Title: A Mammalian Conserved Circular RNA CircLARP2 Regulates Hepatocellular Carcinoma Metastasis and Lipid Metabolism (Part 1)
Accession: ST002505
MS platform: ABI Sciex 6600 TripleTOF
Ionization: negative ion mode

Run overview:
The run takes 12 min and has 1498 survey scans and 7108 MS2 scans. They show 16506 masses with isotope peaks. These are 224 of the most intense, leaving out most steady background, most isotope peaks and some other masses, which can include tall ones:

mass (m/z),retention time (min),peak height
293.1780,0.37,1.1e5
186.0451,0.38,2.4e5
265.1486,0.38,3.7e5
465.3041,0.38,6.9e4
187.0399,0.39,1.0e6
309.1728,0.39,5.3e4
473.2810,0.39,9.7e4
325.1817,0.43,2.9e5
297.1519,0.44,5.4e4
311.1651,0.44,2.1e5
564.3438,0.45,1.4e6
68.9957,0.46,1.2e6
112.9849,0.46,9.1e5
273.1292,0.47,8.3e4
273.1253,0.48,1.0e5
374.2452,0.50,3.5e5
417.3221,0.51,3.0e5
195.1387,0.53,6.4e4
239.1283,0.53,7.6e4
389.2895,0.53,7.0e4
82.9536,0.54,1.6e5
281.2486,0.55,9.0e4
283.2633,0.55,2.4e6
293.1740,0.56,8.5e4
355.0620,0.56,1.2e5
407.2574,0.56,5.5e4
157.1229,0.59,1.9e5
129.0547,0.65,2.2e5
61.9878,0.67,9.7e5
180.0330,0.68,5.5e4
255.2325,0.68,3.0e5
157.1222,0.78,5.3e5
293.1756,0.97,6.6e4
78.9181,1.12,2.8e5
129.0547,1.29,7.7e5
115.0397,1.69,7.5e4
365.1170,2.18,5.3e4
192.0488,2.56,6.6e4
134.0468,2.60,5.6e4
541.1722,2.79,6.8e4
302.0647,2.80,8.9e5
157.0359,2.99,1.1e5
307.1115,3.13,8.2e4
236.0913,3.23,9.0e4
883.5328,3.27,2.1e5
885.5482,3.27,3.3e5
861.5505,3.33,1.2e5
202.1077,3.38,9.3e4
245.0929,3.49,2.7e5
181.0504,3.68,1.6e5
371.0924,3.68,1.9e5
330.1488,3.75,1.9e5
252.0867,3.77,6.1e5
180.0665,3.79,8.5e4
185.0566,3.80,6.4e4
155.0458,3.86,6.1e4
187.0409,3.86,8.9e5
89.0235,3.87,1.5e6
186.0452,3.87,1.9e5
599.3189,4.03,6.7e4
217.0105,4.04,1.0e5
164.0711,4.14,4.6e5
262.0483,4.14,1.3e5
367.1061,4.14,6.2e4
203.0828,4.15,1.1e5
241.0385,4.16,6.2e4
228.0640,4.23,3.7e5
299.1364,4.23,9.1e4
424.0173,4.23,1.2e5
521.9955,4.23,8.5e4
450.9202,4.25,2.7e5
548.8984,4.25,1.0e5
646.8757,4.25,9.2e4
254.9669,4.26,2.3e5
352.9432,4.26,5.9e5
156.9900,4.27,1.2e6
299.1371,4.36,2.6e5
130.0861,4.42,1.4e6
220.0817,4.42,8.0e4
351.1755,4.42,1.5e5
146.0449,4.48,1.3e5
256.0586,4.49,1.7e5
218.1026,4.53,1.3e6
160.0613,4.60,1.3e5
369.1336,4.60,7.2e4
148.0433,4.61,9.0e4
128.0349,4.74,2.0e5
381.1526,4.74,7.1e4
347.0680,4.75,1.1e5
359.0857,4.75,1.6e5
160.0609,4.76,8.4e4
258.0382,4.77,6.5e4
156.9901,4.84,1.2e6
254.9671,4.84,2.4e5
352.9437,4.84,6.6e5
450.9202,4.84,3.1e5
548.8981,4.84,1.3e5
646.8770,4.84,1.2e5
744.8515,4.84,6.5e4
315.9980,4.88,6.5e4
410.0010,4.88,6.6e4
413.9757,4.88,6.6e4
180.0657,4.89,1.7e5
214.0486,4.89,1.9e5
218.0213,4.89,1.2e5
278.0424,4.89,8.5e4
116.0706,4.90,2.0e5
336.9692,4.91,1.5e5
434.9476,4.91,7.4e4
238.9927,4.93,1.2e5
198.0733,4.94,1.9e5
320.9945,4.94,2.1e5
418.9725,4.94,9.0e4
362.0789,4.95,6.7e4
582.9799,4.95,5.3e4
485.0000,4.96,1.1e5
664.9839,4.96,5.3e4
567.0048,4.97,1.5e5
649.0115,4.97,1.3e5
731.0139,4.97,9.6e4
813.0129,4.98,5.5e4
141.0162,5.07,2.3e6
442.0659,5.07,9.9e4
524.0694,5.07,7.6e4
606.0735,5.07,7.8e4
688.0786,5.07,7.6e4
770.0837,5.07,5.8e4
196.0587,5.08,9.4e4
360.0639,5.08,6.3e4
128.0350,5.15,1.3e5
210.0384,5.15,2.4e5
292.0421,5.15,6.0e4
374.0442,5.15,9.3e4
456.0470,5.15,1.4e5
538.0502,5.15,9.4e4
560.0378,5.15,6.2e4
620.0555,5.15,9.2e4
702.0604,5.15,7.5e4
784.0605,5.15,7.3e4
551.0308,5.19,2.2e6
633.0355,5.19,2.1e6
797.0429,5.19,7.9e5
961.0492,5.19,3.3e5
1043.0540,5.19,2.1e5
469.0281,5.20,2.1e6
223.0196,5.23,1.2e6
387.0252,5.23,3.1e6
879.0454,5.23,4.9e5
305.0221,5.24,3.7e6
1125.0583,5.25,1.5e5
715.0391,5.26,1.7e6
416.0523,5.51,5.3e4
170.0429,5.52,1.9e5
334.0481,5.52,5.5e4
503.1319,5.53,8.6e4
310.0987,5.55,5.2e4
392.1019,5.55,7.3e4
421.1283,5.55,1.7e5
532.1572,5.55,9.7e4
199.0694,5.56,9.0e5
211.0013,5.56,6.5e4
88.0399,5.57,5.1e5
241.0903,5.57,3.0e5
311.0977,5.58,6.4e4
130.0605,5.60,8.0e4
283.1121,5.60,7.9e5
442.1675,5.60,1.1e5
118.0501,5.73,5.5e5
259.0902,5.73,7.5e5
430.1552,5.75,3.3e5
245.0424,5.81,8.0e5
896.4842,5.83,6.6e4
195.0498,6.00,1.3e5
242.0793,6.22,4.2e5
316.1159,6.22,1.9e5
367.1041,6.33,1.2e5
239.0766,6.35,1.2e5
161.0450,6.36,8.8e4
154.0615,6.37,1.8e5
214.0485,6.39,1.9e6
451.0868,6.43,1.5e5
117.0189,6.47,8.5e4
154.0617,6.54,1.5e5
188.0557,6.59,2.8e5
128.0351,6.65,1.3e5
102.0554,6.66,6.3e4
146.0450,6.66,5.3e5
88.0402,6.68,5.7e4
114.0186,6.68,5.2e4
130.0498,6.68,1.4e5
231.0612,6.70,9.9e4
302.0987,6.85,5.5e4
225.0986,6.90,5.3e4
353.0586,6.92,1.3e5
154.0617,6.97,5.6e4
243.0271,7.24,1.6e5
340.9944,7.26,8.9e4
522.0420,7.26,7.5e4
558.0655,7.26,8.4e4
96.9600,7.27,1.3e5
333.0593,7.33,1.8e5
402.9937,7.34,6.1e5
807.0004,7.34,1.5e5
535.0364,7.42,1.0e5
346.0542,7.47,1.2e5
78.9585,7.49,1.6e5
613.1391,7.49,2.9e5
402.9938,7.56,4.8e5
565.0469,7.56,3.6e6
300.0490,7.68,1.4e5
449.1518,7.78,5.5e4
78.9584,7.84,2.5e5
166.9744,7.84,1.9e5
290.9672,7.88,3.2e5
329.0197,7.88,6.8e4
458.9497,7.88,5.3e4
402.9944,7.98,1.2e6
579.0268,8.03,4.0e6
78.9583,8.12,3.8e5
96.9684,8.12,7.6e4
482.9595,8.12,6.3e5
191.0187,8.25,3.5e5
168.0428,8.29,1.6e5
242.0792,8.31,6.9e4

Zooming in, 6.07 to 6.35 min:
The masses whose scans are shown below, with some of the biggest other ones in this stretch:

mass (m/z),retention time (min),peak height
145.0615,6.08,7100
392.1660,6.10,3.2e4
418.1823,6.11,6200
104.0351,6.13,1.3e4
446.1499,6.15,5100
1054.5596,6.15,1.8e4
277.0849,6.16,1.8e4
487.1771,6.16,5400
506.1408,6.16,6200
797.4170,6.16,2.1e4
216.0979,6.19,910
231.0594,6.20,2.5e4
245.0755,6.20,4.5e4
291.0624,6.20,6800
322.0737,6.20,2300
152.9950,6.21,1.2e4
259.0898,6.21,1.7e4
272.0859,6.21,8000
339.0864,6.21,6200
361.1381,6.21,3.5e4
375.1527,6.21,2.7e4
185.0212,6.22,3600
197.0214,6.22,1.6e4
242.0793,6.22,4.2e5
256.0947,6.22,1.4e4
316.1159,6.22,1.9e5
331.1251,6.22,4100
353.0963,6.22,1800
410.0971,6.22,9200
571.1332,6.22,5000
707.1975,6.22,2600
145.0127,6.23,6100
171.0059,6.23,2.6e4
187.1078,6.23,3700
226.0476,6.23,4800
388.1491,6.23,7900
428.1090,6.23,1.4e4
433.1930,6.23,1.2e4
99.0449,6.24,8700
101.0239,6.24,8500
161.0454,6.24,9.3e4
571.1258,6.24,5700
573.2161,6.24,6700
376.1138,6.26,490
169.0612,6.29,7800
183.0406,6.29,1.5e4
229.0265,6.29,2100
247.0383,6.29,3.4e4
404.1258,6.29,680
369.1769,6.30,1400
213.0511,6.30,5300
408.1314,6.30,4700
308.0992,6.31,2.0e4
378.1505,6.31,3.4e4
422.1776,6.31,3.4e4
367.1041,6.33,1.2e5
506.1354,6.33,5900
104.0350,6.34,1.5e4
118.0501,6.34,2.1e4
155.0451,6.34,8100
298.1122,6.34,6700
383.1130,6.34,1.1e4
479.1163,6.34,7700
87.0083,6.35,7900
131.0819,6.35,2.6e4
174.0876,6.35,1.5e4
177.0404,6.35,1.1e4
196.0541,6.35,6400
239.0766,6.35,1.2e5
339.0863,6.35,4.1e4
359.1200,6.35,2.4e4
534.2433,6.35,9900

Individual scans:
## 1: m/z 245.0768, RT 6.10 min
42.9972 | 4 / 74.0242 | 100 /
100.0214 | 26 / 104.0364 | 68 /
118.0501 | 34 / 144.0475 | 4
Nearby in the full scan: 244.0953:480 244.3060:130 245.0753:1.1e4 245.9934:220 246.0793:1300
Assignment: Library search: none. Ranked ion formulas (unconfirmed): C9H13N2O6-, score 0.34. Small ions: 118.0501 C4H8NO3-, 74.0242 C2H4NO2-. Often a marker: 74.0242 (glycinate); isomers are possible.

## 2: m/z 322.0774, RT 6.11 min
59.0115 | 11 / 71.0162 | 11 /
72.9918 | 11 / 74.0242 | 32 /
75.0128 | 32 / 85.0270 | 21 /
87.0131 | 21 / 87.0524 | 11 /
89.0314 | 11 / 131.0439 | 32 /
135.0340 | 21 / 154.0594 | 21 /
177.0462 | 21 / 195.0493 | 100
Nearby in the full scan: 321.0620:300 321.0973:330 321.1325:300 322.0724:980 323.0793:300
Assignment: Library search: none. No formula scored well. Small ions: 74.0242 C2H4NO2-, 72.9918 C2HO3-. Often a marker: 74.0242 (glycinate); isomers are possible.

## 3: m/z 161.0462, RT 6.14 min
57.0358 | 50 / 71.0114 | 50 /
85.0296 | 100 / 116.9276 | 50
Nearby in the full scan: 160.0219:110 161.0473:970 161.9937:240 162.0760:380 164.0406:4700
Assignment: C6H9O5-; most likely C6H10O5 as [M-H]-. No structure assigned.
Structure candidates for C6H10O5 [M-H]-, most likely first: 14% Streptose, CC(O)C(O)(C=O)C(O)C=O; 7% 1,6-anhydro-b-glucose, OC1C2COC(O2)C(O)C1O; 79% none of these
Assigned peaks: 57.0358 C3H5O-; 85.0296 C4H5O2- (C2H4O3 lost)

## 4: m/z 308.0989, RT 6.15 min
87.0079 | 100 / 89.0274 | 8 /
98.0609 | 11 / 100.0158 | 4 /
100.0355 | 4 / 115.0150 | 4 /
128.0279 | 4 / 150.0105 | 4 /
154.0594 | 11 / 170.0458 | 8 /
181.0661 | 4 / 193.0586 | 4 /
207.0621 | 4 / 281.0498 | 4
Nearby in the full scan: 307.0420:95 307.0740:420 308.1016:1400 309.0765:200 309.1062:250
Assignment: Likely N-acetylneuraminate, CC(=O)NC1C(O)CC(O)(C(=O)O)OC1C(O)C(O)CO (C11H19NO9, [M-H]-). Likely class: Organooxygen compounds.
Structure candidates for C11H19NO9 [M-H]-, most likely first: 77% N-acetylneuraminate, CC(=O)NC1C(O)CC(O)(C(=O)O)OC1C(O)C(O)CO; 8% Aceneuramic acid, CC(=O)NC(C(O)CC(=O)C(=O)O)C(O)C(O)C(O)CO; 15% none of these
Assigned peaks: 87.0079 C3H3O3-; 98.0609 C5H8NO-; 170.0458 C7H8NO4-

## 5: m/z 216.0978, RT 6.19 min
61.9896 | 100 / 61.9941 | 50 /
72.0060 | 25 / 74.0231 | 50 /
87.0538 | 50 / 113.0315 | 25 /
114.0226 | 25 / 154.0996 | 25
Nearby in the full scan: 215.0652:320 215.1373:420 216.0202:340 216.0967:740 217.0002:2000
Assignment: Ion formula C8H14N3O4-; adduct and structure open. This scan alone may not settle the call. The spectrum may be mixed.

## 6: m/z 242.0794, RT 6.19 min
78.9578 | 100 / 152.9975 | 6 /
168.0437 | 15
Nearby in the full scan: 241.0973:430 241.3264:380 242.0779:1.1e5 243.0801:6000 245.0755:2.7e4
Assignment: Ion formula C7H17NO6P-; adduct and structure open.
Assigned peaks: 78.9578 O3P-; 168.0437 C4H11NO4P- (C3H6O2 lost)

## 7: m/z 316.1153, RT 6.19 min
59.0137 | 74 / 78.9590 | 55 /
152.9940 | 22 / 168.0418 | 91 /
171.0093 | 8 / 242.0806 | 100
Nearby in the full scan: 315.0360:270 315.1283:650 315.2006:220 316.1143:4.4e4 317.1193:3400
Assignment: C8H20NO6P, seen as [M+CH3COO]-; assigned to Glycero-3-phosphocholine, C[N+](C)(C)CCOP(=O)([O-])OCC(O)CO. Likely class: Glycerophospholipids.
Structure candidates for C8H20NO6P [M+CH3COO]-, most likely first: 99% Glycero-3-phosphocholine, C[N+](C)(C)CCOP(=O)([O-])OCC(O)CO; 1% none of these
Assigned peaks: 59.0137 C2H3O2-; 78.9590 O3P- metaphosphate; 168.0418 C4H11NO4P-; 242.0806 C7H17NO6P- (*[N+](C)(C)CCOP(=O)([O-])OCC(O)CO)

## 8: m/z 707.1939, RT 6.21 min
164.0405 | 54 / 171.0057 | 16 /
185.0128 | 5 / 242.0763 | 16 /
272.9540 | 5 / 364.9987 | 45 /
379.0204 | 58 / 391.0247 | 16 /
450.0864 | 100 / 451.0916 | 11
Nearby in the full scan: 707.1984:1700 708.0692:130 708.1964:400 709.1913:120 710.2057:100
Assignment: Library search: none. No formula scored well.

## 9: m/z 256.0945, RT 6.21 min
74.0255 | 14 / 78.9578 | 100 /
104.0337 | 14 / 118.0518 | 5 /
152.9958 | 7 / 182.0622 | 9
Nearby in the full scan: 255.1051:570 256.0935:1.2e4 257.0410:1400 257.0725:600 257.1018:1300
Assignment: Comes out with scan 7, and together they fit one molecule, C8H20NO6P, as [M+CH3COO]- there and [M-H]- here. That would make the ion C8H19NO6P-.
Structure candidates for C8H20NO6P [M-H]-, most likely first: 12% CCCCNCC(O)C(O)COP(=O)(O)O (in silico); 3% Glycero-3-phosphocholine, C[N+](C)(C)CCOP(=O)([O-])OCC(O)CO; 85% none of these
Assigned peaks: 74.0255 C2H4NO2-; 78.9578 O3P-; 118.0518 C4H8NO3-; 152.9958 C3H6O5P-

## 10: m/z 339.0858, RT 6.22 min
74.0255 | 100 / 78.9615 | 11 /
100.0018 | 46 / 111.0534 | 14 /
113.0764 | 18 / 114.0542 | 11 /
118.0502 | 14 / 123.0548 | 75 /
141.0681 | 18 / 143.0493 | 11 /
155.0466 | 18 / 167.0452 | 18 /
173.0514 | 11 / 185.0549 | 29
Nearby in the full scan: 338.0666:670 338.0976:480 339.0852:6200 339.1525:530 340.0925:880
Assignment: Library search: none. No formula scored well. Small ions: 118.0502 C4H8NO3-, 74.0255 C2H4NO2-. Often a marker: 74.0255 (glycinate); isomers are possible.

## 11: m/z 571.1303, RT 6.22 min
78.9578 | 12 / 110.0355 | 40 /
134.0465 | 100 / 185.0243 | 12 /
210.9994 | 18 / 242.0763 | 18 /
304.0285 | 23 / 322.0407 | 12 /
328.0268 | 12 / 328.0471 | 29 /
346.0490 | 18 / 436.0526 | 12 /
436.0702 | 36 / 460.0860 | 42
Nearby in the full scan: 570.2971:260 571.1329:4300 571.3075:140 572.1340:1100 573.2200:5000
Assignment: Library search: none. No formula scored well.

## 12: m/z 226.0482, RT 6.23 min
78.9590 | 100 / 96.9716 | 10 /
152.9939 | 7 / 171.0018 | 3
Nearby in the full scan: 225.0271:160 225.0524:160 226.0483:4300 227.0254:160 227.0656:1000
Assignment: C6H13NO6P-; most likely C6H14NO6P as [M-H]-. No structure assigned. Likely class: Glycerophospholipids.
Assigned peaks: 78.9590 O3P-

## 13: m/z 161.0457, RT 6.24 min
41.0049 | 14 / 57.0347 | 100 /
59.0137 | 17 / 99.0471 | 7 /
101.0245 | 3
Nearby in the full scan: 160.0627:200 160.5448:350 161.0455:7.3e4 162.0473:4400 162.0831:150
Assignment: Ion formula C6H9O5-; adduct and structure open.
Assigned peaks: 57.0347 C3H5O-; 59.0137 C2H3O2-

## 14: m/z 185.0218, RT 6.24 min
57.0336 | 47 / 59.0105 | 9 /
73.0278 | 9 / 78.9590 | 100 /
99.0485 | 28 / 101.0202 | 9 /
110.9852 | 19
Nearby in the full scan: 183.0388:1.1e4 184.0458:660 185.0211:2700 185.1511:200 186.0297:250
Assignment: Ion formula C4H10O6P-; adduct and structure open.
Assigned peaks: 57.0336 C3H5O-; 78.9590 O3P-; 110.9852 CH4O4P- (C3H6O2 lost)

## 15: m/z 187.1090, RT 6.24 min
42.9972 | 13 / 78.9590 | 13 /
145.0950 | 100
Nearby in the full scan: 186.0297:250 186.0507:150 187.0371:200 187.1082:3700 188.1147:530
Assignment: C8H15N2O3-; most likely C8H16N2O3 as [M-H]-. No structure assigned. Some main peaks are unassigned, so the spectrum may be mixed.

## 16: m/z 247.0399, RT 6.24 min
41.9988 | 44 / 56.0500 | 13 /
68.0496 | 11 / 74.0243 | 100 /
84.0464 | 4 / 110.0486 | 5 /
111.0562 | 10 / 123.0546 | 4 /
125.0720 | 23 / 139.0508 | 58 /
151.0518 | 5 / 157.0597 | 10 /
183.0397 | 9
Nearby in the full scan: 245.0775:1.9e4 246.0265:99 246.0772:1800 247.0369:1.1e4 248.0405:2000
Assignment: C8H11N2O5S-; most likely C8H12N2O5S as [M-H]-. No structure assigned. Likely class: Carboxylic acids and derivatives.
Assigned peaks: 41.9988 CNO-; 56.0500 C3H6N-; 68.0496 C4H6N-; 74.0243 C2H4NO2-; 111.0562 C5H7N2O-; 125.0720 C6H9N2O-; 139.0508 C6H7N2O2-; 151.0518 C7H7N2O2- (CH4O3S lost); 183.0397 C7H7N2O4- (CH4OS lost)

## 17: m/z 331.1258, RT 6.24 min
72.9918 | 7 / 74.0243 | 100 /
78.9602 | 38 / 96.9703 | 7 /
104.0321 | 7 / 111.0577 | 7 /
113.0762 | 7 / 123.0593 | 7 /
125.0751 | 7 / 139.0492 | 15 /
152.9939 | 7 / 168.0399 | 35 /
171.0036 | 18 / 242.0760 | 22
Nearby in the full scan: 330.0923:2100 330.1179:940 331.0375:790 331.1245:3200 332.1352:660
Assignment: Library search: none. No formula scored well. Small ions: 168.0399 C6H6N3O3-, 111.0577 C5H7N2O-, 74.0243 C2H4NO2-, 72.9918 C2HO3-. Often a marker: 74.0243 (glycinate); isomers are possible.

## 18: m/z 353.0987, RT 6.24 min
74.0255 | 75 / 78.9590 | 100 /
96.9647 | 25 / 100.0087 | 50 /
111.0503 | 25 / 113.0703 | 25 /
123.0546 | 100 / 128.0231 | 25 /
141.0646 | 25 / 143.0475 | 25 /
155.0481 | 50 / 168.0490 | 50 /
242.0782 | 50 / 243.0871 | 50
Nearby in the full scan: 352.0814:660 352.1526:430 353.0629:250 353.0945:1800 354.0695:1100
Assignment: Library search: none. No formula scored well. Small ions: 74.0255 C2H4NO2-. Often a marker: 74.0255 (glycinate); isomers are possible.

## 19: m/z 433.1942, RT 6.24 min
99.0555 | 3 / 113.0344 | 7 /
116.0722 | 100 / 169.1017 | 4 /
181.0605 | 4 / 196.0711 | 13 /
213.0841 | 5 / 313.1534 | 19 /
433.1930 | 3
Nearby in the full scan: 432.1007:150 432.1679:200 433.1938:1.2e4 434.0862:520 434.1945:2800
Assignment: C17H29N4O9-; most likely C17H30N4O9 as [M-H]-. No structure assigned.
Assigned peaks: 113.0344 C4H5N2O2-; 116.0722 C5H10NO2-; 169.1017 C13H13-; 181.0605 C8H9N2O3-; 196.0711 C8H10N3O3-; 213.0841 C4H13N4O6-; 313.1534 C13H21N4O5-; 433.1930 C17H29N4O9- (precursor)

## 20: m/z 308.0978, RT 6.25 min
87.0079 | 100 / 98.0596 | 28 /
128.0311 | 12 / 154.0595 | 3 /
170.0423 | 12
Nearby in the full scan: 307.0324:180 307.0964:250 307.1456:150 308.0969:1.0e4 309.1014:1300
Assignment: Ion formula C11H18NO9-; adduct and structure open. Likely class: Organooxygen compounds. This scan alone may not settle the call.
Assigned peaks: 87.0079 C3H3O3-

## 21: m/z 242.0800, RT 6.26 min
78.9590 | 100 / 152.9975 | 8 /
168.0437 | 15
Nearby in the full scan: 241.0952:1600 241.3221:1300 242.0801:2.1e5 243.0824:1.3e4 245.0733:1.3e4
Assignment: Ion formula C7H17NO6P-; adduct and structure open.
Assigned peaks: 78.9590 O3P-; 168.0437 C4H11NO4P- (C3H6O2 lost)

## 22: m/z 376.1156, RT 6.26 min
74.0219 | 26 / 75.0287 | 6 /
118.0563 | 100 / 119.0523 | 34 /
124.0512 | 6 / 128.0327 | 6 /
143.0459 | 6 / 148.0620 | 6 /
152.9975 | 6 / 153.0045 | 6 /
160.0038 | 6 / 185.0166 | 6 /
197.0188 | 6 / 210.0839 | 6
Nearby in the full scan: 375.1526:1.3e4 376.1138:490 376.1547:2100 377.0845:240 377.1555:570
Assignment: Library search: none. Ranked ion formulas (unconfirmed): C15H20F2N3O4S-, score 0.46. The spectrum may be mixed.

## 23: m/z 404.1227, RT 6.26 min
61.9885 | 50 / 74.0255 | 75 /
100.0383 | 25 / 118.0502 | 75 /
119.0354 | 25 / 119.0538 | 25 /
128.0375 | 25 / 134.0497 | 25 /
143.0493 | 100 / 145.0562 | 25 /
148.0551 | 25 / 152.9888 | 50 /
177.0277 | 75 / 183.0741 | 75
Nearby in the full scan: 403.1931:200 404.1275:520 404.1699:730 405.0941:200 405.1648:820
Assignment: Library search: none. No formula scored well. Small ions: 118.0502 C4H8NO3-, 74.0255 C2H4NO2-. Often a marker: 74.0255 (glycinate); isomers are possible.

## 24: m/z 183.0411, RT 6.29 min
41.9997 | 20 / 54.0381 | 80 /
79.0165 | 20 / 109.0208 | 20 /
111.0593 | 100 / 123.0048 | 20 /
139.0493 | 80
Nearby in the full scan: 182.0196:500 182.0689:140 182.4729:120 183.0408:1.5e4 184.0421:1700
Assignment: Tentative composition C7H7N2O4-. This scan alone may not settle the call. Some main peaks are unassigned, so the spectrum may be mixed.

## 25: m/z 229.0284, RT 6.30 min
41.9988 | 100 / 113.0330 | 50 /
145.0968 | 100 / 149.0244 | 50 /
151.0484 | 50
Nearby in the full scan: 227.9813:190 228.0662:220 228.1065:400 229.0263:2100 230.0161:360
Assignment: Ion formula C8H9N2O4S-; adduct and structure open. This ion alone may not settle the call. Some main peaks are unassigned, so the spectrum may be mixed.

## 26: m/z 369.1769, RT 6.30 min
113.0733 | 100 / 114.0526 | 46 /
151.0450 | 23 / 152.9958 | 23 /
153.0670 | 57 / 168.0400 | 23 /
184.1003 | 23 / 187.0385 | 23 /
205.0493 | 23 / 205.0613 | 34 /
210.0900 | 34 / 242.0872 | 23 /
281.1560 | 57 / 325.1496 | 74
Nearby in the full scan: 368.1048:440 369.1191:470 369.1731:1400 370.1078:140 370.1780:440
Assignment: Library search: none. No formula scored well. Small ions: 168.0400 C6H6N3O3-, 113.0733 C5H9N2O-.

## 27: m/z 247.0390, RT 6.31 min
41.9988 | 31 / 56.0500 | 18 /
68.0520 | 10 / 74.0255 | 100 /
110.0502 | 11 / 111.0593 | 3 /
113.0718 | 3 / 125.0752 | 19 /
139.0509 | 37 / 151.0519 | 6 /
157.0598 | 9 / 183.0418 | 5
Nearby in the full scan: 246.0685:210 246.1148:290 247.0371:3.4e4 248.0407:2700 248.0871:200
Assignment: C8H11N2O5S-; most likely C8H12N2O5S as [M-H]-. No structure assigned. Likely class: Carboxylic acids and derivatives.
Assigned peaks: 41.9988 CNO-; 56.0500 C3H6N-; 68.0520 C4H6N-; 74.0255 C2H4NO2-; 139.0509 C6H7N2O2-; 151.0519 C7H7N2O2- (CH4O3S lost); 183.0418 C7H7N2O4- (CH4OS lost)

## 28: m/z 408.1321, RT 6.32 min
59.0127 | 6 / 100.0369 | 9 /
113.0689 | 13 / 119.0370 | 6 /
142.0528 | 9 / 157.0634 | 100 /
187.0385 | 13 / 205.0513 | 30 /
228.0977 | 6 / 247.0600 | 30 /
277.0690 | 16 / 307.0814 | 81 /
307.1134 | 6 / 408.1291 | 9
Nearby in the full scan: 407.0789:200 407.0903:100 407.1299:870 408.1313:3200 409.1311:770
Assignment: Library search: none. No formula scored well. Neutral losses: C8H13NO5 to 205.0513. Small ions: 59.0127 C2H3O2-.

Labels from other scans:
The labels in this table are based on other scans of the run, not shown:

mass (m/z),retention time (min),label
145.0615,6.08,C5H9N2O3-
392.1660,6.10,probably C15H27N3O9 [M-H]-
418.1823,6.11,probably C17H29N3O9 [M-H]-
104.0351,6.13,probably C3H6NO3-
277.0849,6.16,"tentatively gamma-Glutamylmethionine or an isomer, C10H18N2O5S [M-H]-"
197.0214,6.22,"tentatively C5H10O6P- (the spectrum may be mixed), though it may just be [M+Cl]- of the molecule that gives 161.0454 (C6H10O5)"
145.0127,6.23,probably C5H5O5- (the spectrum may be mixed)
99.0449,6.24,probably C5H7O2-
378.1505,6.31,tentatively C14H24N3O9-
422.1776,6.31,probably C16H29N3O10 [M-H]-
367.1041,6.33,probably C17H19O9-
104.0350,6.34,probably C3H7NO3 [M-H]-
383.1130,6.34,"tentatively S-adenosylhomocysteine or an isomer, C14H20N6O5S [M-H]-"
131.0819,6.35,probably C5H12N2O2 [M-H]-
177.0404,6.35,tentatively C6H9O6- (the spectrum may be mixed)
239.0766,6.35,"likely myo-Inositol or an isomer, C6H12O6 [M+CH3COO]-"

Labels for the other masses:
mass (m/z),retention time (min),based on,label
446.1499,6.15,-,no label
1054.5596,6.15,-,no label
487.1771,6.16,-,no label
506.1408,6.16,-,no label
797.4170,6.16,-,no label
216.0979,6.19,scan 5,probably C8H14N3O4- (the spectrum may be mixed)
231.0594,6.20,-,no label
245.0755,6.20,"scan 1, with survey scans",probably an isotope peak of 242.0793
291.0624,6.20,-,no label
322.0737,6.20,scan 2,no label
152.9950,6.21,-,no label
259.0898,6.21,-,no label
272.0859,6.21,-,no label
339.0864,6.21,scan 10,no label
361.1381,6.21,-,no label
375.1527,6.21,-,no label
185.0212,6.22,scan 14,C4H10O6P-
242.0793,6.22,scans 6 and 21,C7H17NO6P-
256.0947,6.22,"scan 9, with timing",probably [M-H]- of the molecule that gives 316.1159 (Glycero-3-phosphocholine)
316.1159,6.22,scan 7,"Glycero-3-phosphocholine, C8H20NO6P [M+CH3COO]-"
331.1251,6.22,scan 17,no label
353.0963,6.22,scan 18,no label
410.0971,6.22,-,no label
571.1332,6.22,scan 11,no label
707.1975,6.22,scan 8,no label
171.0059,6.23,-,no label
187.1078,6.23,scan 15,probably C8H16N2O3 [M-H]- (the spectrum may be mixed)
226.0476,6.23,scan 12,probably C6H14NO6P [M-H]-
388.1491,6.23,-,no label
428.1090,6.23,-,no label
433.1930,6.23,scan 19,probably C17H30N4O9 [M-H]-
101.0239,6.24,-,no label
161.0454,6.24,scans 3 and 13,probably C6H10O5 [M-H]-
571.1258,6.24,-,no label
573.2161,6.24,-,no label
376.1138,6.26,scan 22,no label
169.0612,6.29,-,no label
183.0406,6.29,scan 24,tentatively C7H7N2O4- (the spectrum may be mixed)
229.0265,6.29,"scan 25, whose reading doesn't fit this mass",no label
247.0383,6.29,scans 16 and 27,probably C8H12N2O5S [M-H]-
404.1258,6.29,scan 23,no label
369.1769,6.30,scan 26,no label
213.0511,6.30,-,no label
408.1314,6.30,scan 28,no label
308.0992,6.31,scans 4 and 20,"likely N-acetylneuraminate, C11H19NO9 [M-H]-"
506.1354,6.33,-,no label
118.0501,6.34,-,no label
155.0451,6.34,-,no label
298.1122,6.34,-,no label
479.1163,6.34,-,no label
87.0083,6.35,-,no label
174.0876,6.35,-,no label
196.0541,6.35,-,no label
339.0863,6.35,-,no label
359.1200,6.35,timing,probably [2M-H]- of the molecule that gives 239.0766 (likely myo-Inositol or an isomer)
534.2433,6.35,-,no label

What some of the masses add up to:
- At 6.22 min, 2 masses probably come from one molecule, Glycero-3-phosphocholine (C8H20NO6P): 316.1159 [M+CH3COO]- and 256.0947 [M-H]-.
- At 6.35 min, 2 masses probably come from one molecule, likely myo-Inositol or an isomer (C6H12O6): 239.0766 [M+CH3COO]- and 359.1200 [2M-H]-.